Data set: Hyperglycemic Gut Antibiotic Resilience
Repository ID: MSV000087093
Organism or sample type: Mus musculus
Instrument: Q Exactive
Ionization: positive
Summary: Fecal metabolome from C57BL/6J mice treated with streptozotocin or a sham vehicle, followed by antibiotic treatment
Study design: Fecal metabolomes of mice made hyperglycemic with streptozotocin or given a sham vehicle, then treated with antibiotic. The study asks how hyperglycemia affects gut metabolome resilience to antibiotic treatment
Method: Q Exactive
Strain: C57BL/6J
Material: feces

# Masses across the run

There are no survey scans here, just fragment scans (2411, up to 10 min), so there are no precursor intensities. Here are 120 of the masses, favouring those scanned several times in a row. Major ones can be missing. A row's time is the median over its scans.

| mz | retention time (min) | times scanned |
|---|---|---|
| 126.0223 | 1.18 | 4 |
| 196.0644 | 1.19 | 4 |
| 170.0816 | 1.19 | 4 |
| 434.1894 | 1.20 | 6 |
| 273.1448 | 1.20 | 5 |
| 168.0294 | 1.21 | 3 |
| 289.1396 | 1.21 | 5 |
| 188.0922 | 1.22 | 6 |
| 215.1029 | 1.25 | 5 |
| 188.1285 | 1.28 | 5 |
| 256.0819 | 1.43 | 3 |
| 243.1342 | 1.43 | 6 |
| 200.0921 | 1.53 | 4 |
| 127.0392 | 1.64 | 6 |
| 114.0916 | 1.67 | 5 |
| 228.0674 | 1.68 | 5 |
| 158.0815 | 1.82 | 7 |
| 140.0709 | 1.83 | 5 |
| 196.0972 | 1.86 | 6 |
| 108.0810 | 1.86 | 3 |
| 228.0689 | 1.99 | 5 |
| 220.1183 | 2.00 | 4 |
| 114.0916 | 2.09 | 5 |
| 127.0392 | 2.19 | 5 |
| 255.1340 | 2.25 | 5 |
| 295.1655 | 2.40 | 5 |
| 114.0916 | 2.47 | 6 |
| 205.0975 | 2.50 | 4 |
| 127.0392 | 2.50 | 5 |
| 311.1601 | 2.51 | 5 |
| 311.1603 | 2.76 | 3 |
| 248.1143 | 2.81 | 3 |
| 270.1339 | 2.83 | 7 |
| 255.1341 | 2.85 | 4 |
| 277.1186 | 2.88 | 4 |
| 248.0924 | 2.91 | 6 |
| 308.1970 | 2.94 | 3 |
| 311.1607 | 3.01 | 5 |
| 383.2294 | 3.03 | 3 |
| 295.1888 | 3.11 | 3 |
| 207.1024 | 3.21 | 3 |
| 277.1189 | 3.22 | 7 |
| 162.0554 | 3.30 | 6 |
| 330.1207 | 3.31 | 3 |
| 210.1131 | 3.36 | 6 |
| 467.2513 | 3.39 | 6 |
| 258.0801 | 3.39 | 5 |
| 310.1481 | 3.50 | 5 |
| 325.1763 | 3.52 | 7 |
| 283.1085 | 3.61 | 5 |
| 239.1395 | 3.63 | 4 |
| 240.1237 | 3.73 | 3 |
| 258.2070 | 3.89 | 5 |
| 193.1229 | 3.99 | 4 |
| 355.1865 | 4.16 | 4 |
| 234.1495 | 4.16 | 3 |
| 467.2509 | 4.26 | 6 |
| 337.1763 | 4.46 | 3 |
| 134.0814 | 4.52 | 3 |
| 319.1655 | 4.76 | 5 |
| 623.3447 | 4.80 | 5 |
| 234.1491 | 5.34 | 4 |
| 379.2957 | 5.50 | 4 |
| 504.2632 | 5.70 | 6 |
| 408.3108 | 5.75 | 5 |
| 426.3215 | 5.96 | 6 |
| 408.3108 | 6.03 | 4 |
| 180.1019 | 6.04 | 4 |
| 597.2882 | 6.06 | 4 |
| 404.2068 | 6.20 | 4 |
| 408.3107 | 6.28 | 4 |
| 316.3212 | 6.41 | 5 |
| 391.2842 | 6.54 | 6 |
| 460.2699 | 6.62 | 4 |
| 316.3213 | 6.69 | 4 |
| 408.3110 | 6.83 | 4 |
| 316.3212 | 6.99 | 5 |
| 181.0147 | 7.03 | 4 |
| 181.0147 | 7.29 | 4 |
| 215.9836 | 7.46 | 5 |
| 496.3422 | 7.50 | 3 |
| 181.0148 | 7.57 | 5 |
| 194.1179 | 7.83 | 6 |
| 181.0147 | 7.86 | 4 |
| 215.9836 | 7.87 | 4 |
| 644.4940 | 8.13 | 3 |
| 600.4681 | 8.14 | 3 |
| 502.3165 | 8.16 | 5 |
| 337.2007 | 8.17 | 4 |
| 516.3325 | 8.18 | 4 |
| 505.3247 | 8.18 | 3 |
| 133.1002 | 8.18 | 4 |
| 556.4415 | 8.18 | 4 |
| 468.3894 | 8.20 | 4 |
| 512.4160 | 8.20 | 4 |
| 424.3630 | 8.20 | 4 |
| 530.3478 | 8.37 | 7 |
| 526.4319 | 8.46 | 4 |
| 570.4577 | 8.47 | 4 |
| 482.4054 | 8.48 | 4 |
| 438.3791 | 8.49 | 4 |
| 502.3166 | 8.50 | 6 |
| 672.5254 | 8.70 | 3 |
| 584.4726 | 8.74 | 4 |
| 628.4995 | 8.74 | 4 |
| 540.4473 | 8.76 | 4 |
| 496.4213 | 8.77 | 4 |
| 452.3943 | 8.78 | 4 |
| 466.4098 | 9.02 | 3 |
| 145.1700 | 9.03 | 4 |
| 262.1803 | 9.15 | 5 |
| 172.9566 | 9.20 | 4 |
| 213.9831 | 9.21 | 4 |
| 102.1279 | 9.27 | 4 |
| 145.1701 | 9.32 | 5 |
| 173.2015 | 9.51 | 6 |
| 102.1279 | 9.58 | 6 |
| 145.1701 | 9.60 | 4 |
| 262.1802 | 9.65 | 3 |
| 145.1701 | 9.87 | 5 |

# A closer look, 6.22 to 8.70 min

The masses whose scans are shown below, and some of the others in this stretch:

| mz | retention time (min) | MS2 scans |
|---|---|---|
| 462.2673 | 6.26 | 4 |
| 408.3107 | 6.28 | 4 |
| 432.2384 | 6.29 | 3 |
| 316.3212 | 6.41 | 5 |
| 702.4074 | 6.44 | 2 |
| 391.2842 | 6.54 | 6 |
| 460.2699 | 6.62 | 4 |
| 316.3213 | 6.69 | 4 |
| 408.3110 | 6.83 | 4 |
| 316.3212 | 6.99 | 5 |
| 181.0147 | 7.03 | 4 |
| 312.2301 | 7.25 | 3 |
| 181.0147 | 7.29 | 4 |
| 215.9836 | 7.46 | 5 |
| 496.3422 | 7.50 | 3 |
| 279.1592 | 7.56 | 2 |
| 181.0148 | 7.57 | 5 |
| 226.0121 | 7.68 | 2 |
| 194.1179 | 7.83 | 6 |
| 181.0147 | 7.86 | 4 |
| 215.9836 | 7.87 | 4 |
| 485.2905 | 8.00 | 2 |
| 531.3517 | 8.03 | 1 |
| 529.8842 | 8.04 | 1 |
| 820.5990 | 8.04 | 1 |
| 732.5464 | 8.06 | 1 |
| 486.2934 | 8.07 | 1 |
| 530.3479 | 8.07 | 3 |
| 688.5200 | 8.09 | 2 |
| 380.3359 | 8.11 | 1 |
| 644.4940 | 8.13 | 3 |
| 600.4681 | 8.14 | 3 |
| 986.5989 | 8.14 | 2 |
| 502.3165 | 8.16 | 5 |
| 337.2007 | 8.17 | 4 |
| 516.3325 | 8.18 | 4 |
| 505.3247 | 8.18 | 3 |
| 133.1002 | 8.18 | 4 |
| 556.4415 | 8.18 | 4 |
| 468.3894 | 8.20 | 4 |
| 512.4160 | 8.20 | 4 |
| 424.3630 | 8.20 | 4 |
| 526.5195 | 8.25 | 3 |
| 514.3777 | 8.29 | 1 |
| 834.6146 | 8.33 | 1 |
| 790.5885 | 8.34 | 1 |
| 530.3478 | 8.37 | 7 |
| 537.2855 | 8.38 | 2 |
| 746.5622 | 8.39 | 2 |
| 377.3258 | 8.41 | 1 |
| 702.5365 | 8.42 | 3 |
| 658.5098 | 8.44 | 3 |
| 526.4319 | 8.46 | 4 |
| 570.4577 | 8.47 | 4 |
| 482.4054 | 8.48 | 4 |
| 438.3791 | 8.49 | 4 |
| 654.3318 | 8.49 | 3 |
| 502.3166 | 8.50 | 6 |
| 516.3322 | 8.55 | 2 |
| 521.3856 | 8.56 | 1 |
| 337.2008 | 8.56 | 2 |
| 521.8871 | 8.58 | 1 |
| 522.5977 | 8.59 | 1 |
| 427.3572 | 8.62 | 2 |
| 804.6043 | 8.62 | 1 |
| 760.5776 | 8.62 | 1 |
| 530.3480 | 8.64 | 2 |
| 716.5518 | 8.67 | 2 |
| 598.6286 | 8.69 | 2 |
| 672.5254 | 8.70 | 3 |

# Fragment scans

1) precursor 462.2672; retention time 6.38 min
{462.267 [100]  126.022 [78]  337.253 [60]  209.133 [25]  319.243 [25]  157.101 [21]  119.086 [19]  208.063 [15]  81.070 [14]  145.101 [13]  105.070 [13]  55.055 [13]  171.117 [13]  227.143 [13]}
Best ion formula, uncertain: C26H40NO4S+.
Annotated peaks:
- 55.055 C4H7+
- 81.070 C6H9+
- 105.070 C8H9+
- 119.086 C9H11+
- 126.022 C2H8NO3S+
- 145.101 C11H13+
- 157.101 C12H13+
- 171.117 C13H15+
- 208.063 C7H14NO4S+
- 209.133 C16H17+
- 227.143 C16H19O+
- 319.243 C24H31+
- 337.253 C24H33O+
- 462.267 precursor

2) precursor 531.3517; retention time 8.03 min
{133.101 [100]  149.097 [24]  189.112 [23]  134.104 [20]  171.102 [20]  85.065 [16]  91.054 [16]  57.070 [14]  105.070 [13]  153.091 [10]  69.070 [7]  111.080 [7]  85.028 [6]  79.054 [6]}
Tentative formulas, best first: C28H51O9+, score 0.34; C32H51O4S+, score 0.13. Fragments with one fitting formula: 171.102 C9H15O3+, 149.097 C10H13O+, 133.101 C10H13+, 111.080 C7H11O+, 105.070 C8H9+, 91.054 C7H7+, 85.065 C5H9O+, 85.028 C4H5O2+, 79.054 C6H7+, 69.070 C5H9+, 57.070 C4H9+. Often a marker: 91.054 (benzyl or tropylium); isomers are possible.

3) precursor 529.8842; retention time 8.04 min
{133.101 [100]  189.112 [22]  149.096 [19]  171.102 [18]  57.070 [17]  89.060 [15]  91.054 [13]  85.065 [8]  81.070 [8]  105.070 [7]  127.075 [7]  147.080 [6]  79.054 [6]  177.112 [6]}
Fragments with one fitting formula: 171.102 C9H15O3+, 149.096 C10H13O+, 133.101 C10H13+, 127.075 C7H11O2+, 105.070 C8H9+, 91.054 C7H7+, 89.060 C4H9O2+, 81.070 C6H9+, 79.054 C6H7+, 57.070 C4H9+. Often a marker: 89.060 (polyethylene glycol unit); isomers are possible.

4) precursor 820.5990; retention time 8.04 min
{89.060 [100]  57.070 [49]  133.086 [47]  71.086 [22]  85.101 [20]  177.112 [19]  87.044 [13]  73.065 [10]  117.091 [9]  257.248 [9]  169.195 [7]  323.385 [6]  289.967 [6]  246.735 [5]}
C40H86NO15+; most likely C40H82O15 as [M+NH4]+. No structure assigned.
Annotated peaks:
- 57.070 C4H9+
- 71.086 C5H11+
- 73.065 C4H9O+
- 85.101 C6H13+
- 87.044 C4H7O2+
- 89.060 C4H9O2+
- 117.091 C6H13O2+
- 133.086 C6H13O3+
- 169.195 C12H25+
- 177.112 C8H17O4+
- 257.248 C16H33O2+

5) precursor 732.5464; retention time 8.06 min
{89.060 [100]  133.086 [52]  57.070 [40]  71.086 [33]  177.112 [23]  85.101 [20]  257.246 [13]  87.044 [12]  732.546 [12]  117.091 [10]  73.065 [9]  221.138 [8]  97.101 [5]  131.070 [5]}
C36H78NO13+; most likely C36H74O13 as [M+NH4]+. No structure assigned.
Annotated peaks:
- 57.070 C4H9+
- 71.086 C5H11+
- 73.065 C4H9O+
- 85.101 C6H13+
- 87.044 C4H7O2+
- 89.060 C4H9O2+
- 97.101 C7H13+
- 117.091 C6H13O2+
- 131.070 C6H11O3+
- 133.086 C6H13O3+
- 177.112 C8H17O4+
- 221.138 C10H21O5+
- 257.246 C16H33O2+
- 732.546 precursor
Candidates for C36H74O13 [M+NH4]+, with the chance of each:
- CCCCCCCCCCCCOCCOCCOCCOCCOCCOCCOCCOCCOCCOCCOCCOCCO 0.46
- none of these 0.54

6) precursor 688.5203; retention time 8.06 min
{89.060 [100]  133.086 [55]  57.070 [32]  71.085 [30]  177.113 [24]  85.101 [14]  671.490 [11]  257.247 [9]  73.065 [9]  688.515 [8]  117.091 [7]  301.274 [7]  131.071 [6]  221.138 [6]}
Tentatively CCCCCCCCCCCCOCCOCCOCCOCCOCCOCCOCCOCCOCCOCCOCCO or a related isomer (C34H70O12, [M+NH4]+).
Annotated peaks:
- 57.070 C4H9+
- 71.085 C5H11+
- 73.065 C4H9O+
- 85.101 C6H13+
- 89.060 C4H9O2+
- 117.091 C6H13O2+
- 131.071 C6H11O3+
- 133.086 C6H13O3+
- 177.113 C8H17O4+
- 221.138 C10H21O5+
- 257.247 C16H33O2+
- 301.274 C18H37O3+
- 688.515 precursor

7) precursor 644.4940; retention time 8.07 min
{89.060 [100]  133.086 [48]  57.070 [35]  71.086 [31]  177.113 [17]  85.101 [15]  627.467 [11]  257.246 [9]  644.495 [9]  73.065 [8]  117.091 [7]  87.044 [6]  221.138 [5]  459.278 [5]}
Tentatively CCCCCCCCCCCCOCCOCCOCCOCCOCCOCCOCCOCCOCCOCCO or a related isomer (C32H66O11, [M+NH4]+). Likely class: Organooxygen compounds.
Annotated peaks:
- 57.070 C4H9+
- 71.086 C5H11+
- 73.065 C4H9O+
- 85.101 C6H13+
- 87.044 C4H7O2+
- 89.060 C4H9O2+
- 117.091 C6H13O2+
- 133.086 C6H13O3+
- 177.113 C8H17O4+
- 221.138 C10H21O5+
- 459.278 C20H43O11+
- 627.467 C32H67O11+ loss of NH3
- 644.495 precursor

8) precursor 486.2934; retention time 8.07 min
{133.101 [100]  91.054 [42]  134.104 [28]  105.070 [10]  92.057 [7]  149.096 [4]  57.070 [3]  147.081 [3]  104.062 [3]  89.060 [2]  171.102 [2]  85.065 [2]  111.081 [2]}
Fragments with one fitting formula: 133.101 C10H13+, 105.070 C8H9+, 91.054 C7H7+. Often a marker: 91.054 (benzyl or tropylium); isomers are possible.

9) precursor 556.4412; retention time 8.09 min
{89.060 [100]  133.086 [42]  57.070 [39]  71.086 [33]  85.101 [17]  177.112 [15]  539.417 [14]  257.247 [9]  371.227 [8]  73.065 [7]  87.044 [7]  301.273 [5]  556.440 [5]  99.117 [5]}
Likely Octaethylene glycol monododecyl ether, CCCCCCCCCCCCOCCOCCOCCOCCOCCOCCOCCOCCO or a close isomer (C28H58O9, [M+NH4]+). Likely class: Organooxygen compounds.
Annotated peaks:
- 57.070 C4H9+
- 71.086 C5H11+
- 73.065 C4H9O+
- 85.101 C6H13+
- 87.044 C4H7O2+
- 89.060 C4H9O2+
- 99.117 C7H15+
- 133.086 C6H13O3+
- 177.112 C8H17O4+
- 257.247 C16H33O2+
- 301.273 C18H37O3+
- 371.227 C16H35O9+
- 539.417 C28H59O9+ loss of NH3
- 556.440 precursor

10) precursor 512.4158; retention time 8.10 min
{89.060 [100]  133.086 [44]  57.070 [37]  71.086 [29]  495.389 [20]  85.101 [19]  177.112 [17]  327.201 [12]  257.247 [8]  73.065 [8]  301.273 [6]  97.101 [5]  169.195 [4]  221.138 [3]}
Tentatively Dodecylheptaglycol, CCCCCCCCCCCCOCCOCCOCCOCCOCCOCCOCCO or a related isomer (C26H54O8, [M+NH4]+).
Annotated peaks:
- 57.070 C4H9+
- 71.086 C5H11+
- 73.065 C4H9O+
- 85.101 C6H13+
- 89.060 C4H9O2+
- 97.101 C7H13+
- 133.086 C6H13O3+
- 177.112 C8H17O4+
- 257.247 C16H33O2+
- 327.201 C14H31O8+
- 495.389 C26H55O8+ loss of NH3

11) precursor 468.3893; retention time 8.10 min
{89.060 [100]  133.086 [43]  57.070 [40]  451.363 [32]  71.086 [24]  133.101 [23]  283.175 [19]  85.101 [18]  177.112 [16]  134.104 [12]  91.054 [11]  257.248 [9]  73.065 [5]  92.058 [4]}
Tentatively Hexaethylene glycol monododecyl ether, CCCCCCCCCCCCOCCOCCOCCOCCOCCOCCO or a related isomer (C24H50O7, [M+NH4]+). Likely class: Organooxygen compounds.
Annotated peaks:
- 57.070 C4H9+
- 71.086 C5H11+
- 73.065 C4H9O+
- 85.101 C6H13+
- 91.054 C7H7+
- 133.101 C10H13+
- 257.248 C16H33O2+
- 283.175 C12H27O7+
- 451.363 C24H51O7+ loss of NH3

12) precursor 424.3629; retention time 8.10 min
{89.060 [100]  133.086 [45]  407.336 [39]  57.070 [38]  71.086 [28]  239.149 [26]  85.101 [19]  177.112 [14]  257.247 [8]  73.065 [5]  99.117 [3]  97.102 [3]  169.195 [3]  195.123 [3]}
Likely Laureth-5, CCCCCCCCCCCCOCCOCCOCCOCCOCCO or a close isomer (C22H46O6, [M+NH4]+).
Annotated peaks:
- 57.070 C4H9+
- 71.086 C5H11+
- 73.065 C4H9O+
- 85.101 C6H13+
- 239.149 C10H23O6+
- 407.336 C22H47O6+ loss of NH3

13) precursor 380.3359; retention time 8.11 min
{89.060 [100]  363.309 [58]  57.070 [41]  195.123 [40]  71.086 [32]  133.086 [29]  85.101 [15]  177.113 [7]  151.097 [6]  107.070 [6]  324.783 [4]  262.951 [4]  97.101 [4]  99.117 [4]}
Likely 3,6,9,12-Tetraoxatetracosan-1-ol, CCCCCCCCCCCCOCCOCCOCCOCCO or a close isomer (C20H42O5, [M+NH4]+).
Annotated peaks:
- 57.070 C4H9+
- 71.086 C5H11+
- 85.101 C6H13+
- 107.070 C4H11O3+
- 151.097 C6H15O4+
- 195.123 C8H19O5+
- 363.309 C20H43O5+ loss of NH3

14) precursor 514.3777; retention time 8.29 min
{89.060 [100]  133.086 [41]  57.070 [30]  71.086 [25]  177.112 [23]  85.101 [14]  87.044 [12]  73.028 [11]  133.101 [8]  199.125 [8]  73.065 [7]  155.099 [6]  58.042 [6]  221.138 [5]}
Fragments with one fitting formula: 133.101 C10H13+, 133.086 C6H13O3+, 89.060 C4H9O2+, 87.044 C4H7O2+, 85.101 C6H13+, 73.065 C4H9O+, 73.028 C3H5O2+, 71.086 C5H11+, 57.070 C4H9+. Often a marker: 133.086 (polyethylene glycol unit), 89.060 (polyethylene glycol unit); isomers are possible.

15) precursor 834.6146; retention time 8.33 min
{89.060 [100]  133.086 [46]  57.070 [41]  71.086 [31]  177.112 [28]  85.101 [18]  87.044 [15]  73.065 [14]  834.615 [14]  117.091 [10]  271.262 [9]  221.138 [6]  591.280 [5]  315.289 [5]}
C41H88NO15+; most likely C41H84O15 as [M+NH4]+. No structure assigned. Likely class: Organooxygen compounds.
Annotated peaks:
- 57.070 C4H9+
- 71.086 C5H11+
- 73.065 C4H9O+
- 85.101 C6H13+
- 87.044 C4H7O2+
- 89.060 C4H9O2+
- 117.091 C6H13O2+
- 133.086 C6H13O3+
- 177.112 C8H17O4+
- 221.138 C10H21O5+
- 271.262 C17H35O2+
- 315.289 C19H39O3+
- 834.615 precursor
Candidates for C41H84O15 [M+NH4]+, with the chance of each:
- CCCCCCCCCCCCCOCCOCCOCCOCCOCCOCCOCCOCCOCCOCCOCCOCCOCCOCCO 0.28
- CC(C)CCCCCCCCCCOCCOCCOCCOCCOCCOCCOCCOCCOCCOCCOCCOCCOCCOCCO 0.06
- none of these 0.66

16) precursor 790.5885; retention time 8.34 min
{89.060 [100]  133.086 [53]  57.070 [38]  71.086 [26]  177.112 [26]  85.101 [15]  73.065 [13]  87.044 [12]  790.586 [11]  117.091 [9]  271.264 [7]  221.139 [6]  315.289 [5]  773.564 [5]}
C39H84NO14+; most likely C39H80O14 as [M+NH4]+. No structure assigned.
Annotated peaks:
- 57.070 C4H9+
- 71.086 C5H11+
- 73.065 C4H9O+
- 85.101 C6H13+
- 87.044 C4H7O2+
- 89.060 C4H9O2+
- 117.091 C6H13O2+
- 133.086 C6H13O3+
- 177.112 C8H17O4+
- 221.139 C10H21O5+
- 271.264 C17H35O2+
- 315.289 C19H39O3+
- 773.564 C39H81O14+ loss of NH3
- 790.586 precursor
Candidates for C39H80O14 [M+NH4]+, with the chance of each:
- CCCCCCCCCCCCCOCCOCCOCCOCCOCCOCCOCCOCCOCCOCCOCCOCCOCCO 0.26
- CC(C)CCCCCCCCCCOCCOCCOCCOCCOCCOCCOCCOCCOCCOCCOCCOCCOCCO 0.05
- none of these 0.69

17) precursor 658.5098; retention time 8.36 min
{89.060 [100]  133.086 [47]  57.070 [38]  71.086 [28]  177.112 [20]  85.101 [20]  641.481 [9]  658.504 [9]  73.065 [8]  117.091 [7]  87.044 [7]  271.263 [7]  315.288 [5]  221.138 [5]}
Tentatively C13-Alcohol-10-ethoxylate, CCCCCCCCCCCCCOCCOCCOCCOCCOCCOCCOCCOCCOCCOCCO or a related isomer (C33H68O11, [M+NH4]+).
Annotated peaks:
- 57.070 C4H9+
- 71.086 C5H11+
- 73.065 C4H9O+
- 85.101 C6H13+
- 87.044 C4H7O2+
- 89.060 C4H9O2+
- 117.091 C6H13O2+
- 133.086 C6H13O3+
- 177.112 C8H17O4+
- 221.138 C10H21O5+
- 271.263 C17H35O2+
- 315.288 C19H39O3+
- 641.481 C33H69O11+ loss of NH3
- 658.504 precursor
Candidates for C33H68O11 [M+NH4]+, with the chance of each:
- C13-Alcohol-10-ethoxylate, CCCCCCCCCCCCCOCCOCCOCCOCCOCCOCCOCCOCCOCCOCCO 0.38
- CC(C)CCCCCCCCCCOCCOCCOCCOCCOCCOCCOCCOCCOCCOCCO 0.04
- none of these 0.58

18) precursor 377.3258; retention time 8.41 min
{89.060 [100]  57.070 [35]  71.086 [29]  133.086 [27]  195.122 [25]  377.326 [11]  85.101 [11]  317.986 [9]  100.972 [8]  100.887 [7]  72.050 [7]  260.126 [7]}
Tentatively 2-[2-[2-(2-tridecoxyethoxy)ethoxy]ethoxy]ethanol, CCCCCCCCCCCCCOCCOCCOCCOCCO or a related isomer (C21H44O5, [M+H]+).
Annotated peaks:
- 57.070 C4H9+
- 71.086 C5H11+
- 85.101 C6H13+
- 195.122 C8H19O5+
- 377.326 precursor

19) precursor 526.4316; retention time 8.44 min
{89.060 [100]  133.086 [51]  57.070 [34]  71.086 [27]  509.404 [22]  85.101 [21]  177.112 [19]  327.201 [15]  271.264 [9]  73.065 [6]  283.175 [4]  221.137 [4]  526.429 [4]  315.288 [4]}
Tentatively CCCCCCCCCCCCCOCCOCCOCCOCCOCCOCCOCCO or a related isomer (C27H56O8, [M+NH4]+). Likely class: Organooxygen compounds.
Annotated peaks:
- 57.070 C4H9+
- 71.086 C5H11+
- 73.065 C4H9O+
- 85.101 C6H13+
- 271.264 C17H35O2+
- 283.175 C12H27O7+
- 327.201 C14H31O8+
- 509.404 C27H57O8+ loss of NH3
- 526.429 precursor

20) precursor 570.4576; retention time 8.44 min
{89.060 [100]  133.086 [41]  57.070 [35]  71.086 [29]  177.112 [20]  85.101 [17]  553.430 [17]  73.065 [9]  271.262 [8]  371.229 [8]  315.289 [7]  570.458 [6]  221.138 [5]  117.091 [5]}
Tentatively CCCCCCCCCCCCCOCCOCCOCCOCCOCCOCCOCCOCCO or a related isomer (C29H60O9, [M+NH4]+). Likely class: Organooxygen compounds.
Annotated peaks:
- 57.070 C4H9+
- 71.086 C5H11+
- 73.065 C4H9O+
- 85.101 C6H13+
- 89.060 C4H9O2+
- 117.091 C6H13O2+
- 133.086 C6H13O3+
- 177.112 C8H17O4+
- 221.138 C10H21O5+
- 271.262 C17H35O2+
- 371.229 C16H35O9+
- 553.430 C29H61O9+ loss of NH3
- 570.458 precursor
Candidates for C29H60O9 [M+NH4]+, with the chance of each:
- CCCCCCCCCCCCCOCCOCCOCCOCCOCCOCCOCCOCCO 0.41
- CC(C)CCCCCCCCCCOCCOCCOCCOCCOCCOCCOCCOCCO 0.10
- none of these 0.49

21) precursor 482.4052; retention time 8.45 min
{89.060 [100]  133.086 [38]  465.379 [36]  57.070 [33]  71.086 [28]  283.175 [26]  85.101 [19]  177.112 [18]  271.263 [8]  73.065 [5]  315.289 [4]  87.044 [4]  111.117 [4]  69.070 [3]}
C25H56NO7+; most likely C25H52O7 as [M+NH4]+. No structure assigned. A better scan would help confirm this.
Annotated peaks:
- 57.070 C4H9+
- 71.086 C5H11+
- 73.065 C4H9O+
- 85.101 C6H13+
- 283.175 C12H27O7+
- 465.379 C25H53O7+ loss of NH3
Candidates for C25H52O7 [M+NH4]+, with the chance of each:
- CCCCCCCCCCCCCOCCOCCOCCOCCOCCOCCO 0.26
- CC(C)CCCCCCCCCCOCCOCCOCCOCCOCCOCCO 0.08
- none of these 0.66

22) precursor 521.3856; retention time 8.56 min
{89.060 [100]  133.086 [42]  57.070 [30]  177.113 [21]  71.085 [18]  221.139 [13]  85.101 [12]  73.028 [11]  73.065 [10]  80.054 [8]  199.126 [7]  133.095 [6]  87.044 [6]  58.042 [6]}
Fragments with one fitting formula: 133.086 C6H13O3+, 89.060 C4H9O2+, 87.044 C4H7O2+, 85.101 C6H13+, 73.065 C4H9O+, 73.028 C3H5O2+, 71.085 C5H11+, 57.070 C4H9+. Often a marker: 133.086 (polyethylene glycol unit), 89.060 (polyethylene glycol unit); isomers are possible.

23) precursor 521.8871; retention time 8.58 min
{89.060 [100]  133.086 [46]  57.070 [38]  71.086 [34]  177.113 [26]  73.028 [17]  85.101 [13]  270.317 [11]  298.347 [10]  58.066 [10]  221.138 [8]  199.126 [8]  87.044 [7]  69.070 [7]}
Fragments with one fitting formula: 133.086 C6H13O3+, 89.060 C4H9O2+, 87.044 C4H7O2+, 85.101 C6H13+, 73.028 C3H5O2+, 71.086 C5H11+, 69.070 C5H9+, 58.066 C3H8N+, 57.070 C4H9+. Often a marker: 133.086 (polyethylene glycol unit), 89.060 (polyethylene glycol unit); isomers are possible.

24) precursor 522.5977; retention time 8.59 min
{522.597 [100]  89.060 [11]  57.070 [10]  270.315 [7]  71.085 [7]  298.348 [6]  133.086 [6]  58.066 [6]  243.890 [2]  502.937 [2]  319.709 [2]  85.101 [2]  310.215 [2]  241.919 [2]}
The ion is C36H76N+. Likely class: Organonitrogen compounds.
Annotated peaks:
- 57.070 C4H9+
- 58.066 C3H8N+
- 71.085 C5H11+
- 85.101 C6H13+
- 270.315 C18H40N+
- 298.348 C20H44N+
- 522.597 precursor

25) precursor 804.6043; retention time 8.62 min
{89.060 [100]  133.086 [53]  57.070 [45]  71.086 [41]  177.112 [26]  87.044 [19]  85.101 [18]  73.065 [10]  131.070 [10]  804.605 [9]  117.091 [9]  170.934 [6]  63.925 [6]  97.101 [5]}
Tentatively CCCCCCCCCCCCCCOCCOCCOCCOCCOCCOCCOCCOCCOCCOCCOCCOCCOCCO or a related isomer (C40H82O14, [M+NH4]+). Likely class: Organooxygen compounds.
Annotated peaks:
- 57.070 C4H9+
- 71.086 C5H11+
- 73.065 C4H9O+
- 85.101 C6H13+
- 87.044 C4H7O2+
- 89.060 C4H9O2+
- 97.101 C7H13+
- 117.091 C6H13O2+
- 131.070 C6H11O3+
- 133.086 C6H13O3+
- 177.112 C8H17O4+
- 804.605 precursor

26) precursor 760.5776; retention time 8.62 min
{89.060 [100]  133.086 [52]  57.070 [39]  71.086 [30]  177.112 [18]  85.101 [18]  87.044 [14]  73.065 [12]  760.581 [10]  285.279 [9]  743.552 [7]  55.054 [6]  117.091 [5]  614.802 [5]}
Tentatively CCCCCCCCCCCCCCOCCOCCOCCOCCOCCOCCOCCOCCOCCOCCOCCOCCO or a related isomer (C38H78O13, [M+NH4]+). Likely class: Organooxygen compounds.
Annotated peaks:
- 55.054 C4H7+
- 57.070 C4H9+
- 71.086 C5H11+
- 73.065 C4H9O+
- 85.101 C6H13+
- 87.044 C4H7O2+
- 89.060 C4H9O2+
- 117.091 C6H13O2+
- 133.086 C6H13O3+
- 177.112 C8H17O4+
- 285.279 C18H37O2+
- 743.552 C38H79O13+ loss of NH3
- 760.581 precursor

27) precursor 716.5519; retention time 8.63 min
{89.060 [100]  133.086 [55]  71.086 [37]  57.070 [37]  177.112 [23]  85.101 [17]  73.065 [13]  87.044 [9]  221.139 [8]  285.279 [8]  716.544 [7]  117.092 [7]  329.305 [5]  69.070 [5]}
Tentatively CCCCCCCCCCCCCCOCCOCCOCCOCCOCCOCCOCCOCCOCCOCCOCCO or a related isomer (C36H74O12, [M+NH4]+).
Annotated peaks:
- 57.070 C4H9+
- 69.070 C5H9+
- 71.086 C5H11+
- 73.065 C4H9O+
- 85.101 C6H13+
- 87.044 C4H7O2+
- 89.060 C4H9O2+
- 117.092 C6H13O2+
- 133.086 C6H13O3+
- 177.112 C8H17O4+
- 221.139 C10H21O5+
- 285.279 C18H37O2+
- 329.305 C20H41O3+
- 716.544 precursor

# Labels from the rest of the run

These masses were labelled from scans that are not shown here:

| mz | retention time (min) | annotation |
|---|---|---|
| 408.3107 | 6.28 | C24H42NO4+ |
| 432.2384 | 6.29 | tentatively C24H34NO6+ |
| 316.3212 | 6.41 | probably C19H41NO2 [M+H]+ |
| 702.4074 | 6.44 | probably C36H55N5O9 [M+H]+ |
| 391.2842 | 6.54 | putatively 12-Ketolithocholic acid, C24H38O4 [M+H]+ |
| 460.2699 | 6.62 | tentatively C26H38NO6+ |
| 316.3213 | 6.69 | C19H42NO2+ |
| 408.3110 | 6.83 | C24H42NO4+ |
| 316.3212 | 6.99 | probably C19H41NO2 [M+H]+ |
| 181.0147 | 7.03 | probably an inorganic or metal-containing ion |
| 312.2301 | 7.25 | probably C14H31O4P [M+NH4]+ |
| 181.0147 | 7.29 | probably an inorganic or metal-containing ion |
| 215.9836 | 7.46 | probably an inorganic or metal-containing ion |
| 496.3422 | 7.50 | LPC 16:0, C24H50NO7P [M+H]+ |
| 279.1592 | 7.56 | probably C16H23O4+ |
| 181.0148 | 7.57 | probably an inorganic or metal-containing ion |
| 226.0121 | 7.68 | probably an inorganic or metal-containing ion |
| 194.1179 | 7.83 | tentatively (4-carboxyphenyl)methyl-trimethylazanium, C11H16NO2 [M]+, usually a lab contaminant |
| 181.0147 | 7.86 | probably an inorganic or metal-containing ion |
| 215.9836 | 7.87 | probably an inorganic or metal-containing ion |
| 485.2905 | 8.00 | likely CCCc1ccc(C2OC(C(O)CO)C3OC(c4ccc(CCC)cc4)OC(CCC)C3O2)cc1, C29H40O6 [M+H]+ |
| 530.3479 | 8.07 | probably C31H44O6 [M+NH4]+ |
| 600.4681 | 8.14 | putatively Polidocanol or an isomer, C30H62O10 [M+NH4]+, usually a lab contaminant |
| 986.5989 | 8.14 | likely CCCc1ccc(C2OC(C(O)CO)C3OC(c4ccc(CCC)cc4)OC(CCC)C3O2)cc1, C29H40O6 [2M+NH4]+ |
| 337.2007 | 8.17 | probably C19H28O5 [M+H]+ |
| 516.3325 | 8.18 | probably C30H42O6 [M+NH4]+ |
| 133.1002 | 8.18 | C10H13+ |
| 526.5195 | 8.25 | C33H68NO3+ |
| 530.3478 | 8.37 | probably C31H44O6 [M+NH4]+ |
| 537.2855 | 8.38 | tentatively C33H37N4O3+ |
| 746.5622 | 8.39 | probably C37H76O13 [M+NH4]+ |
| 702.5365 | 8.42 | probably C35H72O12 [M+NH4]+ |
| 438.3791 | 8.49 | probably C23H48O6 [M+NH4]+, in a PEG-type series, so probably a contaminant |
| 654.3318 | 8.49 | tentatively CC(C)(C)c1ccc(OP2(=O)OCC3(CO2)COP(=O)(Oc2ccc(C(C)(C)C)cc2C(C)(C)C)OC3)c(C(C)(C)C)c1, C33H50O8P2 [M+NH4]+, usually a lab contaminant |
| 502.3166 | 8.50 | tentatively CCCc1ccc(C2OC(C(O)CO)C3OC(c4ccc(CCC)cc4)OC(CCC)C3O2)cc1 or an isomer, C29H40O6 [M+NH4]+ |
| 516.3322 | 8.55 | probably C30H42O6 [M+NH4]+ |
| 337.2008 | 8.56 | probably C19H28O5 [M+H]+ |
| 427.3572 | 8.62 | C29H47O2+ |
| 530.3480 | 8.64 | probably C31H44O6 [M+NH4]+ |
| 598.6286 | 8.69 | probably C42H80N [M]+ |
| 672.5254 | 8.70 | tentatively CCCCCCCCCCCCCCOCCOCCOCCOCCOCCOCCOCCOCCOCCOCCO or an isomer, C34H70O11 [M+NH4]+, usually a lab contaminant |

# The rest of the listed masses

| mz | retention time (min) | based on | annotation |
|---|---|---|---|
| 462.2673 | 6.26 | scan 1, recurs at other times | tentatively C26H40NO4S+ (perhaps background, or a peak's tail) |
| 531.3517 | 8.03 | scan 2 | no label |
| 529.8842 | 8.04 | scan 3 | no label |
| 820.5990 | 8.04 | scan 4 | probably C40H82O15 [M+NH4]+, in a PEG-type series, so probably a contaminant |
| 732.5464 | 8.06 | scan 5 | probably C36H74O13 [M+NH4]+, in a PEG-type series, so probably a contaminant |
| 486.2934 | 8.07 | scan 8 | no label |
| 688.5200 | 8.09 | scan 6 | tentatively CCCCCCCCCCCCOCCOCCOCCOCCOCCOCCOCCOCCOCCOCCOCCO or an isomer, C34H70O12 [M+NH4]+, usually a lab contaminant |
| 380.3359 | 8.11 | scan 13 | likely 3,6,9,12-Tetraoxatetracosan-1-ol or an isomer, C20H42O5 [M+NH4]+, usually a lab contaminant |
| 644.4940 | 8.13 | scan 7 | tentatively CCCCCCCCCCCCOCCOCCOCCOCCOCCOCCOCCOCCOCCOCCO or an isomer, C32H66O11 [M+NH4]+, usually a lab contaminant |
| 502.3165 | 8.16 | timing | probably [M+NH4]+ of the molecule that gives 986.5989 (C29H40O6) |
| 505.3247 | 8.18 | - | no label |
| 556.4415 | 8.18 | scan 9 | likely Octaethylene glycol monododecyl ether or an isomer, C28H58O9 [M+NH4]+, usually a lab contaminant |
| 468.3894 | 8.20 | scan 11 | tentatively Hexaethylene glycol monododecyl ether or an isomer, C24H50O7 [M+NH4]+, usually a lab contaminant |
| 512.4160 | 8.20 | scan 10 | tentatively Dodecylheptaglycol or an isomer, C26H54O8 [M+NH4]+, usually a lab contaminant |
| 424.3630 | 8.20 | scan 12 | likely Laureth-5 or an isomer, C22H46O6 [M+NH4]+, usually a lab contaminant |
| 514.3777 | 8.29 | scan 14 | no label |
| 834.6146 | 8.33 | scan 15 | probably C41H84O15 [M+NH4]+ |
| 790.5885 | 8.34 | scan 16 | probably C39H80O14 [M+NH4]+ |
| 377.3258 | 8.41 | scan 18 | tentatively 2-[2-[2-(2-tridecoxyethoxy)ethoxy]ethoxy]ethanol or an isomer, C21H44O5 [M+H]+, usually a lab contaminant |
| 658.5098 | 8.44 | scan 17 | tentatively C13-Alcohol-10-ethoxylate or an isomer, C33H68O11 [M+NH4]+, usually a lab contaminant |
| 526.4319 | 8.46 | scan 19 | tentatively CCCCCCCCCCCCCOCCOCCOCCOCCOCCOCCOCCO or an isomer, C27H56O8 [M+NH4]+, usually a lab contaminant |
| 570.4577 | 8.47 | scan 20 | tentatively CCCCCCCCCCCCCOCCOCCOCCOCCOCCOCCOCCOCCO or an isomer, C29H60O9 [M+NH4]+, usually a lab contaminant |
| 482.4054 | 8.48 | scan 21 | probably C25H52O7 [M+NH4]+, in a PEG-type series, so probably a contaminant |
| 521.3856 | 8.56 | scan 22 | no label |
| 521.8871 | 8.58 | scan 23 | no label |
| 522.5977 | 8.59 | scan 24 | C36H76N+ |
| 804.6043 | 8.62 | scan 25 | tentatively CCCCCCCCCCCCCCOCCOCCOCCOCCOCCOCCOCCOCCOCCOCCOCCOCCOCCO or an isomer, C40H82O14 [M+NH4]+, usually a lab contaminant |
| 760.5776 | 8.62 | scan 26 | tentatively CCCCCCCCCCCCCCOCCOCCOCCOCCOCCOCCOCCOCCOCCOCCOCCOCCO or an isomer, C38H78O13 [M+NH4]+, usually a lab contaminant |
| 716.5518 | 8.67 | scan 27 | tentatively CCCCCCCCCCCCCCOCCOCCOCCOCCOCCOCCOCCOCCOCCOCCOCCO or an isomer, C36H74O12 [M+NH4]+, usually a lab contaminant |

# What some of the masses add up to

- At 8.14 min, 2 masses probably come from one molecule, likely CCCc1ccc(C2OC(C(O)CO)C3OC(c4ccc(CCC)cc4)OC(CCC)C3O2)cc1 (C29H40O6): 986.5989 [2M+NH4]+ and 502.3165 [M+NH4]+.